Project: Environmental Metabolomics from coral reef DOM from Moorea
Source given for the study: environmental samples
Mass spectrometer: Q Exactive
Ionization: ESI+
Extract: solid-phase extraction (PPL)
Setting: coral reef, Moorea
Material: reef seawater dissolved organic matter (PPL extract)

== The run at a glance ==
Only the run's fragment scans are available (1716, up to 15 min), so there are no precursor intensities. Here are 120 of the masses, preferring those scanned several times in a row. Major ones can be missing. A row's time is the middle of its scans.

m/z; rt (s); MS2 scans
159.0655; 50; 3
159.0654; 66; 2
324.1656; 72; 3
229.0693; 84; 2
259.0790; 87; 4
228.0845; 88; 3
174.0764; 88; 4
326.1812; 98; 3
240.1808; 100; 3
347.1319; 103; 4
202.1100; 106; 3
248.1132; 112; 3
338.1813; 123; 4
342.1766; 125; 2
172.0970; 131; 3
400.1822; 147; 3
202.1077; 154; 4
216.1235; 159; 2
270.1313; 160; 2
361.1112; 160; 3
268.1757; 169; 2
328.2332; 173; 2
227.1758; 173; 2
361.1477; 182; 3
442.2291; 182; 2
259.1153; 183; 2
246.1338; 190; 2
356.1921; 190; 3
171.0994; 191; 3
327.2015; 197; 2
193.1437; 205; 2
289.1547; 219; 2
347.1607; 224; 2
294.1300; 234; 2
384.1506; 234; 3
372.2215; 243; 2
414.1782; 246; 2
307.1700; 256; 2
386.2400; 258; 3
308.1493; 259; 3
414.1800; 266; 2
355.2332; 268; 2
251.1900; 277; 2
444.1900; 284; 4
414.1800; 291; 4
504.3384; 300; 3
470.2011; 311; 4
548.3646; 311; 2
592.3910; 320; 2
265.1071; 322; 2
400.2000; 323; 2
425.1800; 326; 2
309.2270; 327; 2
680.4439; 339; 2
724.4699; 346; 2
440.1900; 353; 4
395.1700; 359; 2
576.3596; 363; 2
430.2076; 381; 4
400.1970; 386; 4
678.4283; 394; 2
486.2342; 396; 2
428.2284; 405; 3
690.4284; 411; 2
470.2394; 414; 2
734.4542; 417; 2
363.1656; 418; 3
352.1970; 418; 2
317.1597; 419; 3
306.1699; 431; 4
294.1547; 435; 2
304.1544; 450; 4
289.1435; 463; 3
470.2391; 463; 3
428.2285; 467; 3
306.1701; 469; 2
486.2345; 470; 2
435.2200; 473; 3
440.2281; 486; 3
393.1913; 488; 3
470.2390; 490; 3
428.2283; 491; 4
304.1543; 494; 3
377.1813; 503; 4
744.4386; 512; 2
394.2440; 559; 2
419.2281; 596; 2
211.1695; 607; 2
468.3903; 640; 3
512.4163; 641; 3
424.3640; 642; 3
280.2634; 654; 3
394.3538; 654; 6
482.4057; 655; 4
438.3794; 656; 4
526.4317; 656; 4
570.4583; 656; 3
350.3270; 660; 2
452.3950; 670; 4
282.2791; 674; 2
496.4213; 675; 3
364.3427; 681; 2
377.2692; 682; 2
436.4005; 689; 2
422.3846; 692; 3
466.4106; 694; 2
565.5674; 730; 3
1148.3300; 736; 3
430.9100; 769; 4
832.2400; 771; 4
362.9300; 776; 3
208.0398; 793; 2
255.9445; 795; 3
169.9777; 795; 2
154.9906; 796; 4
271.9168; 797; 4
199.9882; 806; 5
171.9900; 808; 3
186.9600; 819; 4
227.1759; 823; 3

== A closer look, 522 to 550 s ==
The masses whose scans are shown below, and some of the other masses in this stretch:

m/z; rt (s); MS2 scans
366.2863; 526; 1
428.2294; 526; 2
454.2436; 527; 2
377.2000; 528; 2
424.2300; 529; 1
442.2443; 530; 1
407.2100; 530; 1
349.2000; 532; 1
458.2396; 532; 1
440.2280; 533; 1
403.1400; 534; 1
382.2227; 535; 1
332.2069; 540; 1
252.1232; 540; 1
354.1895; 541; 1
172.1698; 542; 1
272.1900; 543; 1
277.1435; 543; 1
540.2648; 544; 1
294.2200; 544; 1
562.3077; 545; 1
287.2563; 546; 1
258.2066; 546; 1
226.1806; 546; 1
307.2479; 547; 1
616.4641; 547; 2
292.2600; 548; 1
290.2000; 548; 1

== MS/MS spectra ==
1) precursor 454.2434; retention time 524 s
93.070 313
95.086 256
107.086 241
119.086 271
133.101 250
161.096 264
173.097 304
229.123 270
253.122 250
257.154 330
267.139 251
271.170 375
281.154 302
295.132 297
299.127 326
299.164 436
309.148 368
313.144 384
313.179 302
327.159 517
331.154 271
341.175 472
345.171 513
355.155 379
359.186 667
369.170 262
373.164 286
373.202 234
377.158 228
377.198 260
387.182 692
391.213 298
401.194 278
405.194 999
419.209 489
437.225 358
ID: Ion C23H36NO8+, likely [M+NH4]+ of C23H32O8; structure open.
Annotated peaks: 391.213 C22H31O6+ loss of CH5NO2; 377.198 C21H29O6+ loss of C2H7NO2; 373.202 C22H29O5+; 373.164 C21H25O6+; 369.170 C22H25O5+; 359.186 C21H27O5+; 355.155 C21H23O5+; 345.171 C20H25O5+; 341.175 C21H25O4+; 327.159 C20H23O4+; 313.179 C20H25O3+; 309.148 C20H21O3+; 271.170 C18H23O2+ loss of C5H13NO6; 257.154 C17H21O2+ loss of C6H15NO6; 229.123 C15H17O2+; 173.097 C12H13O+; 161.096 C11H13O+; 133.101 C10H13+; 119.086 C9H11+; 107.086 C8H11+; 95.086 C7H11+; 93.070 C7H9+

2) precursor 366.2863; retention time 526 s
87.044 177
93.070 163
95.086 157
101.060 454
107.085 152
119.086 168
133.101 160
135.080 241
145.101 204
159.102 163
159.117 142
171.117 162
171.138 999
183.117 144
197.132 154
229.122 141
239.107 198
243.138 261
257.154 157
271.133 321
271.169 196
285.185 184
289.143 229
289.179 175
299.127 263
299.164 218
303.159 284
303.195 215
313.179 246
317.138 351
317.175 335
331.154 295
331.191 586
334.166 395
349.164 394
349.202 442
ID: Small ions: 171.117 C13H15+, 159.117 C12H15+, 159.102 C8H15O3+, 145.101 C11H13+, 135.080 C9H11O+, 133.101 C10H13+, 119.086 C9H11+, 107.085 C8H11+, 101.060 C5H9O2+, 95.086 C7H11+, 93.070 C7H9+, 87.044 C4H7O2+.

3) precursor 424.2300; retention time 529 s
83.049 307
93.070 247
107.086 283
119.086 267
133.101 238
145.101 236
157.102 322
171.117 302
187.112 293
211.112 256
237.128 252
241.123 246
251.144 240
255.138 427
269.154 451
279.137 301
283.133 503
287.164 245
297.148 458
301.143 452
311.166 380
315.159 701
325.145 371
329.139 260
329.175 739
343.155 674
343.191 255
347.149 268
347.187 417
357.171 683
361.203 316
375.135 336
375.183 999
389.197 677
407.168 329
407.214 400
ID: Small ions: 171.117 C13H15+, 157.102 C12H13+, 145.101 C11H13+, 133.101 C10H13+, 119.086 C9H11+, 107.086 C8H11+, 93.070 C7H9+, 83.049 C5H7O+.

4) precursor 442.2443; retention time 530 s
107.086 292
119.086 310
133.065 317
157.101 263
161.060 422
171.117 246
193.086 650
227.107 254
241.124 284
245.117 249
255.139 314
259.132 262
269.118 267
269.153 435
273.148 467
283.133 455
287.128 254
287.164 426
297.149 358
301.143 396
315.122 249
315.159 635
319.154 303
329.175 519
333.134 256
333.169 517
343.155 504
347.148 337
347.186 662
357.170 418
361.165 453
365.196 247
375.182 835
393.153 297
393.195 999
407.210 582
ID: Ion C22H36NO8+, likely [M+NH4]+ of C22H32O8; structure open.
Annotated peaks: 375.182 C21H27O6+; 365.196 C20H29O6+ loss of C2H7NO2; 361.165 C20H25O6+; 357.170 C21H25O5+; 347.186 C20H27O5+; 347.148 C19H23O6+; 343.155 C20H23O5+; 333.169 C19H25O5+; 329.175 C20H25O4+; 315.159 C19H23O4+; 297.149 C19H21O3+; 241.124 C16H17O2+; 227.107 C15H15O2+; 193.086 C11H13O3+; 171.117 C13H15+; 161.060 C10H9O2+; 157.101 C12H13+; 133.065 C9H9O+; 119.086 C9H11+; 107.086 C8H11+

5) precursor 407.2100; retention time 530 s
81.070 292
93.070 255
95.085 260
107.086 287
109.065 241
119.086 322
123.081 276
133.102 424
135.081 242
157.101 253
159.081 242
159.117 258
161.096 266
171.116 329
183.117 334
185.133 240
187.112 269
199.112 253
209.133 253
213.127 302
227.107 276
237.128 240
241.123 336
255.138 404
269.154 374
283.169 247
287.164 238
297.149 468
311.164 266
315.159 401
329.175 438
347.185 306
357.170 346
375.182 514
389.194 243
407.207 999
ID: Probably not a sample metabolite as such: calcium adduct ion, CaC16H36N4O3Cl+.

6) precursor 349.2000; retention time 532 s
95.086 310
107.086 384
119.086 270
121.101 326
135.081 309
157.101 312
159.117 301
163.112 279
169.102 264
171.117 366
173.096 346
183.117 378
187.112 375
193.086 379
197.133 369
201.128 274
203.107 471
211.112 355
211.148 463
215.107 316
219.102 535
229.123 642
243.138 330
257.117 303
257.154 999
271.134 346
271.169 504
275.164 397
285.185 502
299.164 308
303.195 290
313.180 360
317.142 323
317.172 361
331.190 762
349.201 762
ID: Ion C20H29O5+, likely [M+H]+ of C20H28O5; structure open.
Annotated peaks: 349.201 precursor; 331.190 C20H27O4+ loss of H2O; 313.180 C20H25O3+ loss of 2 H2O; 303.195 C19H27O3+ loss of CH2O2; 299.164 C19H23O3+; 285.185 C19H25O2+ loss of CH2O2 + H2O; 275.164 C17H23O3+ loss of C3H6O2; 271.169 C18H23O2+ loss of C2H6O3; 271.134 C17H19O3+; 257.154 C17H21O2+ loss of C3H8O3; 243.138 C16H19O2+ loss of C4H10O3; 229.123 C15H17O2+ loss of C5H12O3; 219.102 C13H15O3+ loss of C7H14O2; 215.107 C14H15O2+ loss of C6H14O3; 211.148 C16H19+ loss of C4H10O5; 203.107 C13H15O2+ loss of C7H14O3; 201.128 C14H17O+ loss of C6H12O4; 197.133 C15H17+ loss of C5H12O5; 193.086 C11H13O3+ loss of C9H16O2; 187.112 C13H15O+ loss of C7H14O4; 183.117 C14H15+ loss of C6H14O5; 173.096 C12H13O+ loss of C8H16O4; 171.117 C13H15+ loss of C7H14O5; 169.102 C13H13+ loss of C7H16O5; 163.112 C11H15O+ loss of C9H14O4; 159.117 C12H15+ loss of C8H14O5; 157.101 C12H13+ loss of C8H16O5; 135.081 C9H11O+; 121.101 C9H13+; 119.086 C9H11+; 107.086 C8H11+; 95.086 C7H11+

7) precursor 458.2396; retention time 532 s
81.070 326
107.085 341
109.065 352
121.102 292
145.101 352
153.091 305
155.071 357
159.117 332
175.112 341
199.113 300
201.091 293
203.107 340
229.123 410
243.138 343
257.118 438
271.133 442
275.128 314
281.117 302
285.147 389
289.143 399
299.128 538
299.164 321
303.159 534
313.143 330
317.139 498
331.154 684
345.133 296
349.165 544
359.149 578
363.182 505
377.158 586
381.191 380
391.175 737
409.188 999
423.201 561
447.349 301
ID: Ion C22H36NO9+, likely [M+NH4]+ of C22H32O9; structure open.
Annotated peaks: 423.201 C22H31O8+ loss of H2O + NH3; 409.188 C21H29O8+; 391.175 C21H27O7+; 381.191 C20H29O7+ loss of C2H7NO2; 359.149 C20H23O6+; 349.165 C19H25O6+; 345.133 C19H21O6+; 331.154 C19H23O5+; 313.143 C19H21O4+; 299.164 C19H23O3+; 243.138 C16H19O2+; 229.123 C15H17O2+; 203.107 C13H15O2+; 201.091 C13H13O2+; 199.113 C14H15O+; 175.112 C12H15O+; 159.117 C12H15+; 155.071 C8H11O3+; 153.091 C9H13O2+; 145.101 C11H13+; 121.102 C9H13+; 109.065 C7H9O+; 107.085 C8H11+; 81.070 C6H9+

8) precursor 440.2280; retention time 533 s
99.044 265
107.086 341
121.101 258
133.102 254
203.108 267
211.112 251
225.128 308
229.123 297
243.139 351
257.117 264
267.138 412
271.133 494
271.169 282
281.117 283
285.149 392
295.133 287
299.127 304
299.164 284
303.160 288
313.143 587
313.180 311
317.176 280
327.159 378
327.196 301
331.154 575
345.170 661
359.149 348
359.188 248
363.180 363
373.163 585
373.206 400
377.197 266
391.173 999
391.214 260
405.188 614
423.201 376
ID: Ion C22H34NO8+, likely [M+NH4]+ of C22H30O8; structure open.
Annotated peaks: 423.201 C22H31O8+ loss of NH3; 377.197 C21H29O6+ loss of CH5NO2; 363.180 C20H27O6+ loss of C2H7NO2; 359.149 C20H23O6+; 345.170 C20H25O5+; 331.154 C19H23O5+; 327.196 C21H27O3+; 327.159 C20H23O4+; 317.176 C19H25O4+ loss of C3H9NO4; 313.180 C20H25O3+; 313.143 C19H21O4+; 303.160 C18H23O4+ loss of C4H11NO4; 299.164 C19H23O3+; 295.133 C19H19O3+; 271.169 C18H23O2+ loss of C4H11NO6; 243.139 C16H19O2+ loss of C6H15NO6; 229.123 C15H17O2+; 225.128 C16H17O+; 211.112 C15H15O+; 203.108 C13H15O2+; 133.102 C10H13+; 121.101 C9H13+; 107.086 C8H11+; 99.044 C5H7O2+

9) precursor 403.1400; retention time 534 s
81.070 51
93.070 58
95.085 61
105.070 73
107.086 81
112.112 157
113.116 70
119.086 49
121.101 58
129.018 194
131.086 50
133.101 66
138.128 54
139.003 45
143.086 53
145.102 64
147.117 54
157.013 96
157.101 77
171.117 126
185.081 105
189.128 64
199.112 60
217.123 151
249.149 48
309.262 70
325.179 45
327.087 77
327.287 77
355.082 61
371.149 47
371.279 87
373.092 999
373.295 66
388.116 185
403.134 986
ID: Ion C21H23O8+, likely [M+H]+ of C21H22O8; structure open.
Annotated peaks: 388.116 C20H20O8+•; 373.092 C19H17O8+ loss of C2H6; 355.082 C19H15O7+; 327.087 C18H15O6+ loss of C3H8O2; 217.123 C14H17O2+ loss of C7H6O6; 199.112 C14H15O+; 189.128 C13H17O+; 185.081 C9H13O4+; 171.117 C13H15+; 157.101 C12H13+; 157.013 C6H5O5+; 147.117 C11H15+; 145.102 C11H13+; 143.086 C11H11+; 133.101 C10H13+; 131.086 C10H11+; 129.018 C5H5O4+; 121.101 C9H13+; 119.086 C9H11+; 107.086 C8H11+; 105.070 C8H9+; 95.085 C7H11+; 93.070 C7H9+; 81.070 C6H9+
Ranked candidates for C21H22O8 [M+H]+: Hexamethylquercetagetin, COc1ccc(-c2oc3cc(OC)c(OC)c(OC)c3c(=O)c2OC)cc1OC: 0.06; COc1ccc(OC)c(-c2cc(=O)c3c(OC)c(OC)c(OC)c(OC)c3o2)c1: 0.05; something else: 0.89

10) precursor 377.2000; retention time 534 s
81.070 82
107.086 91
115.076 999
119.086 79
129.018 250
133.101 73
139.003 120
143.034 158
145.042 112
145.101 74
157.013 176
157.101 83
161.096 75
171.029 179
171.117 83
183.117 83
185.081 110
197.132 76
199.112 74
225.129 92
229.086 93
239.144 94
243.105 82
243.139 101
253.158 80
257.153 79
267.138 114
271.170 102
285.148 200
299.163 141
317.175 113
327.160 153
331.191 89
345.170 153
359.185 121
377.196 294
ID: Small ions: 171.117 C13H15+, 171.029 C7H7O5+, 157.101 C12H13+, 157.013 C6H5O5+, 145.101 C11H13+, 143.034 C6H7O4+, 133.101 C10H13+, 129.018 C5H5O4+, 119.086 C9H11+, 115.076 C6H11O2+, 107.086 C8H11+, 81.070 C6H9+.

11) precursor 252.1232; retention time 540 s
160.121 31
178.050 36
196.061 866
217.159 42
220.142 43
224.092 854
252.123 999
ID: [M+H]+ of C13H17NO4, probably CCOC(=O)c1cc(C(=O)OCC)c(C)nc1C.
Annotated peaks: 252.123 precursor; 224.092 C11H14NO4+ loss of C2H4; 196.061 C9H10NO4+ loss of C4H8; 178.050 C9H8NO3+ loss of C4H10O
Ranked candidates for C13H17NO4 [M+H]+: CCOC(=O)c1cc(C(=O)OCC)c(C)nc1C: 0.73; diethyl 2-ethylpyridine-3,5-dicarboxylate, CCOC(=O)c1cnc(CC)c(C(=O)OCC)c1: 0.08; something else: 0.19

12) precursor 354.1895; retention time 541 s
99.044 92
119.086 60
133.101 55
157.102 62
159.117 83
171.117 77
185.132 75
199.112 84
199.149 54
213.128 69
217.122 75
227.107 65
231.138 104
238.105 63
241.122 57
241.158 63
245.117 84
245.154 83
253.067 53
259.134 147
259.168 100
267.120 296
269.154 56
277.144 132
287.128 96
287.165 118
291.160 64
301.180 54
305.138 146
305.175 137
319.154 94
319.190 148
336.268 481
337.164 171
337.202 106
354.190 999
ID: Best ion formula, uncertain: C16H29NNaO6+. A better scan would help confirm this.

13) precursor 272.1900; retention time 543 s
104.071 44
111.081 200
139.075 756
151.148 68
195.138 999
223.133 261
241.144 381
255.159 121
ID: Small ions: 151.148 C11H19+.

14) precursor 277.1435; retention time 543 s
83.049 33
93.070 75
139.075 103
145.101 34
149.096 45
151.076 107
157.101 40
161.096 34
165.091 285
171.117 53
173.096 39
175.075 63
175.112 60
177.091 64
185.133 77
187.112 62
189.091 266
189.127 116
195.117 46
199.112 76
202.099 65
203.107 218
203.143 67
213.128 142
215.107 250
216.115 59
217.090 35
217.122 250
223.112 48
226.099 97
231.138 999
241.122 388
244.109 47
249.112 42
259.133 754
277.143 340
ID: The ion is C16H21O4+.
Annotated peaks: 277.143 precursor; 259.133 C16H19O3+ loss of H2O; 249.112 C14H17O4+ loss of C2H4; 241.122 C16H17O2+ loss of 2 H2O; 231.138 C15H19O2+ loss of CH2O2; 223.112 C16H15O+ loss of 3 H2O; 217.122 C14H17O2+ loss of C2H4O2; 215.107 C14H15O2+ loss of C2H6O2; 213.128 C15H17O+ loss of CH2O2 + H2O; 203.143 C14H19O+ loss of C2H2O3; 203.107 C13H15O2+ loss of C3H6O2; 199.112 C14H15O+ loss of C2H6O3; 195.117 C15H15+; 189.127 C13H17O+ loss of C3H4O3; 189.091 C12H13O2+ loss of C4H8O2; 187.112 C13H15O+ loss of C3H6O3; 185.133 C14H17+ loss of C2H4O4; 177.091 C11H13O2+ loss of C5H8O2; 175.112 C12H15O+ loss of C4H6O3; 175.075 C11H11O2+ loss of C5H10O2; 171.117 C13H15+ loss of C3H6O4; 165.091 C10H13O2+ loss of C6H8O2; 151.076 C9H11O2+ loss of C7H10O2; 149.096 C10H13O+ loss of C6H8O3; 139.075 C8H11O2+ loss of C8H10O2; 93.070 C7H9+ loss of C9H12O4

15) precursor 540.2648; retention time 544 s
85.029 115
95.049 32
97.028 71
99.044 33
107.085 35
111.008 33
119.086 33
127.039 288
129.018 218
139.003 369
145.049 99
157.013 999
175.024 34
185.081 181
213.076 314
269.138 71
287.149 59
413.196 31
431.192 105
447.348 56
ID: Ion C23H42NO13+, likely [M+NH4]+ of C23H38O13; structure open.
Annotated peaks: 431.192 C20H31O10+; 287.149 C14H23O6+; 269.138 C14H21O5+; 213.076 C10H13O5+; 185.081 C9H13O4+; 157.013 C6H5O5+; 145.049 C6H9O4+; 129.018 C5H5O4+; 127.039 C6H7O3+; 97.028 C5H5O2+; 85.029 C4H5O2+

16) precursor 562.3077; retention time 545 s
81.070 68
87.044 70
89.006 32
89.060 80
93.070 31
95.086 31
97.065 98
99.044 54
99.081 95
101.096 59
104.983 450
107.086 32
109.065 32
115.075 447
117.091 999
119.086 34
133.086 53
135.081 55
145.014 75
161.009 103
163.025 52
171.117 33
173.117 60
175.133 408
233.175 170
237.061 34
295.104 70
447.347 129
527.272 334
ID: Best ion formula, uncertain: C24H52NO9S2+.
Annotated peaks: 527.272 C24H47O8S2+ loss of H2O + NH3; 295.104 C12H23O4S2+; 233.175 C12H25O4+; 175.133 C9H19O3+; 173.117 C9H17O3+; 145.014 C6H9S2+; 135.081 C9H11O+; 133.086 C6H13O3+; 117.091 C6H13O2+; 115.075 C6H11O2+; 101.096 C6H13O+; 99.081 C6H11O+; 99.044 C5H7O2+; 97.065 C6H9O+; 89.060 C4H9O2+; 87.044 C4H7O2+; 81.070 C6H9+

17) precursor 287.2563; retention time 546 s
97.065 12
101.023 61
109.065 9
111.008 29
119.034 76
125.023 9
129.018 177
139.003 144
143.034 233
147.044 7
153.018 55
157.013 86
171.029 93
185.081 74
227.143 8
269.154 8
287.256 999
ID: No confident match or formula.

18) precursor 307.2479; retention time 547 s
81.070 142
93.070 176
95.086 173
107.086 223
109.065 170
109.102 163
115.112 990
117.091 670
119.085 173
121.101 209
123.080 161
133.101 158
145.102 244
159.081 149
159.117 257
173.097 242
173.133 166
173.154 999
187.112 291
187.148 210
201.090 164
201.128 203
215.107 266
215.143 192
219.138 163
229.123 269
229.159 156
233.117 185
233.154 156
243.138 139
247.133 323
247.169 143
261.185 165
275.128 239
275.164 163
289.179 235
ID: Ion C16H35O5+, likely [M+H]+ of C16H34O5; structure open.
Annotated peaks: 173.154 C10H21O2+ loss of C6H14O3; 159.117 C12H15+; 145.102 C11H13+; 133.101 C10H13+; 123.080 C8H11O+; 121.101 C9H13+; 119.085 C9H11+; 117.091 C6H13O2+ loss of C10H22O3; 115.112 C7H15O+ loss of C9H20O4; 109.102 C8H13+; 109.065 C7H9O+; 107.086 C8H11+; 95.086 C7H11+; 93.070 C7H9+; 81.070 C6H9+
Ranked candidates for C16H34O5 [M+H]+: CCCCOCC(C)OCC(C)OCC(C)OCC(C)O: 0.09; 2-[2-[2-(2-butoxypropoxy)propoxy]propoxy]propan-1-ol, CCCCOC(C)COC(C)COC(C)COC(C)CO: 0.04; something else: 0.87

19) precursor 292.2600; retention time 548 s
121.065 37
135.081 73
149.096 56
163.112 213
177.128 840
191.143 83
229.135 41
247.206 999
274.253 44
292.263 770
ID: No confident match or formula.

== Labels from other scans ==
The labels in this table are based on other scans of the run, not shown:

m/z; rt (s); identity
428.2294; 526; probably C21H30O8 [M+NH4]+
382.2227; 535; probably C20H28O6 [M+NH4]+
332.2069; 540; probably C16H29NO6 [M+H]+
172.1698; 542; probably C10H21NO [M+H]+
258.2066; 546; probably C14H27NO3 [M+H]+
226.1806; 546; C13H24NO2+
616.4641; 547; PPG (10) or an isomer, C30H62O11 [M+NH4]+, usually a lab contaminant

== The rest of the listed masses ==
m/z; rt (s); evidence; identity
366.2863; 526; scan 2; unknown
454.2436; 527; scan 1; probably C23H32O8 [M+NH4]+
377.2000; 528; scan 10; unknown
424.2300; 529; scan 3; unknown
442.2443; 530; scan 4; probably C22H32O8 [M+NH4]+
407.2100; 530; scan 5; probably a calcium adduct ion
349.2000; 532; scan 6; probably C20H28O5 [M+H]+
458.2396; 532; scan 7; probably C22H32O9 [M+NH4]+
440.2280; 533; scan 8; probably C22H30O8 [M+NH4]+
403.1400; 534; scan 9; probably C21H22O8 [M+H]+
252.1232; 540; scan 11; likely CCOC(=O)c1cc(C(=O)OCC)c(C)nc1C, C13H17NO4 [M+H]+
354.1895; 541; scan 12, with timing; probably [M+Na]+ of the molecule that gives 332.2069 (C16H29NO6)
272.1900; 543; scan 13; unknown
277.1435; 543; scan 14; C16H21O4+
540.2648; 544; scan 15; probably C23H38O13 [M+NH4]+
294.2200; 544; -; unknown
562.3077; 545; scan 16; tentatively C24H52NO9S2+
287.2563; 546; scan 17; unknown
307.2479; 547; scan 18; probably C16H34O5 [M+H]+
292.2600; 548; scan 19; unknown
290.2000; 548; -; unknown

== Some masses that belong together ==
- At 540 s, 2 masses probably come from one molecule, C16H29NO6: 332.2069 [M+H]+ and 354.1895 [M+Na]+.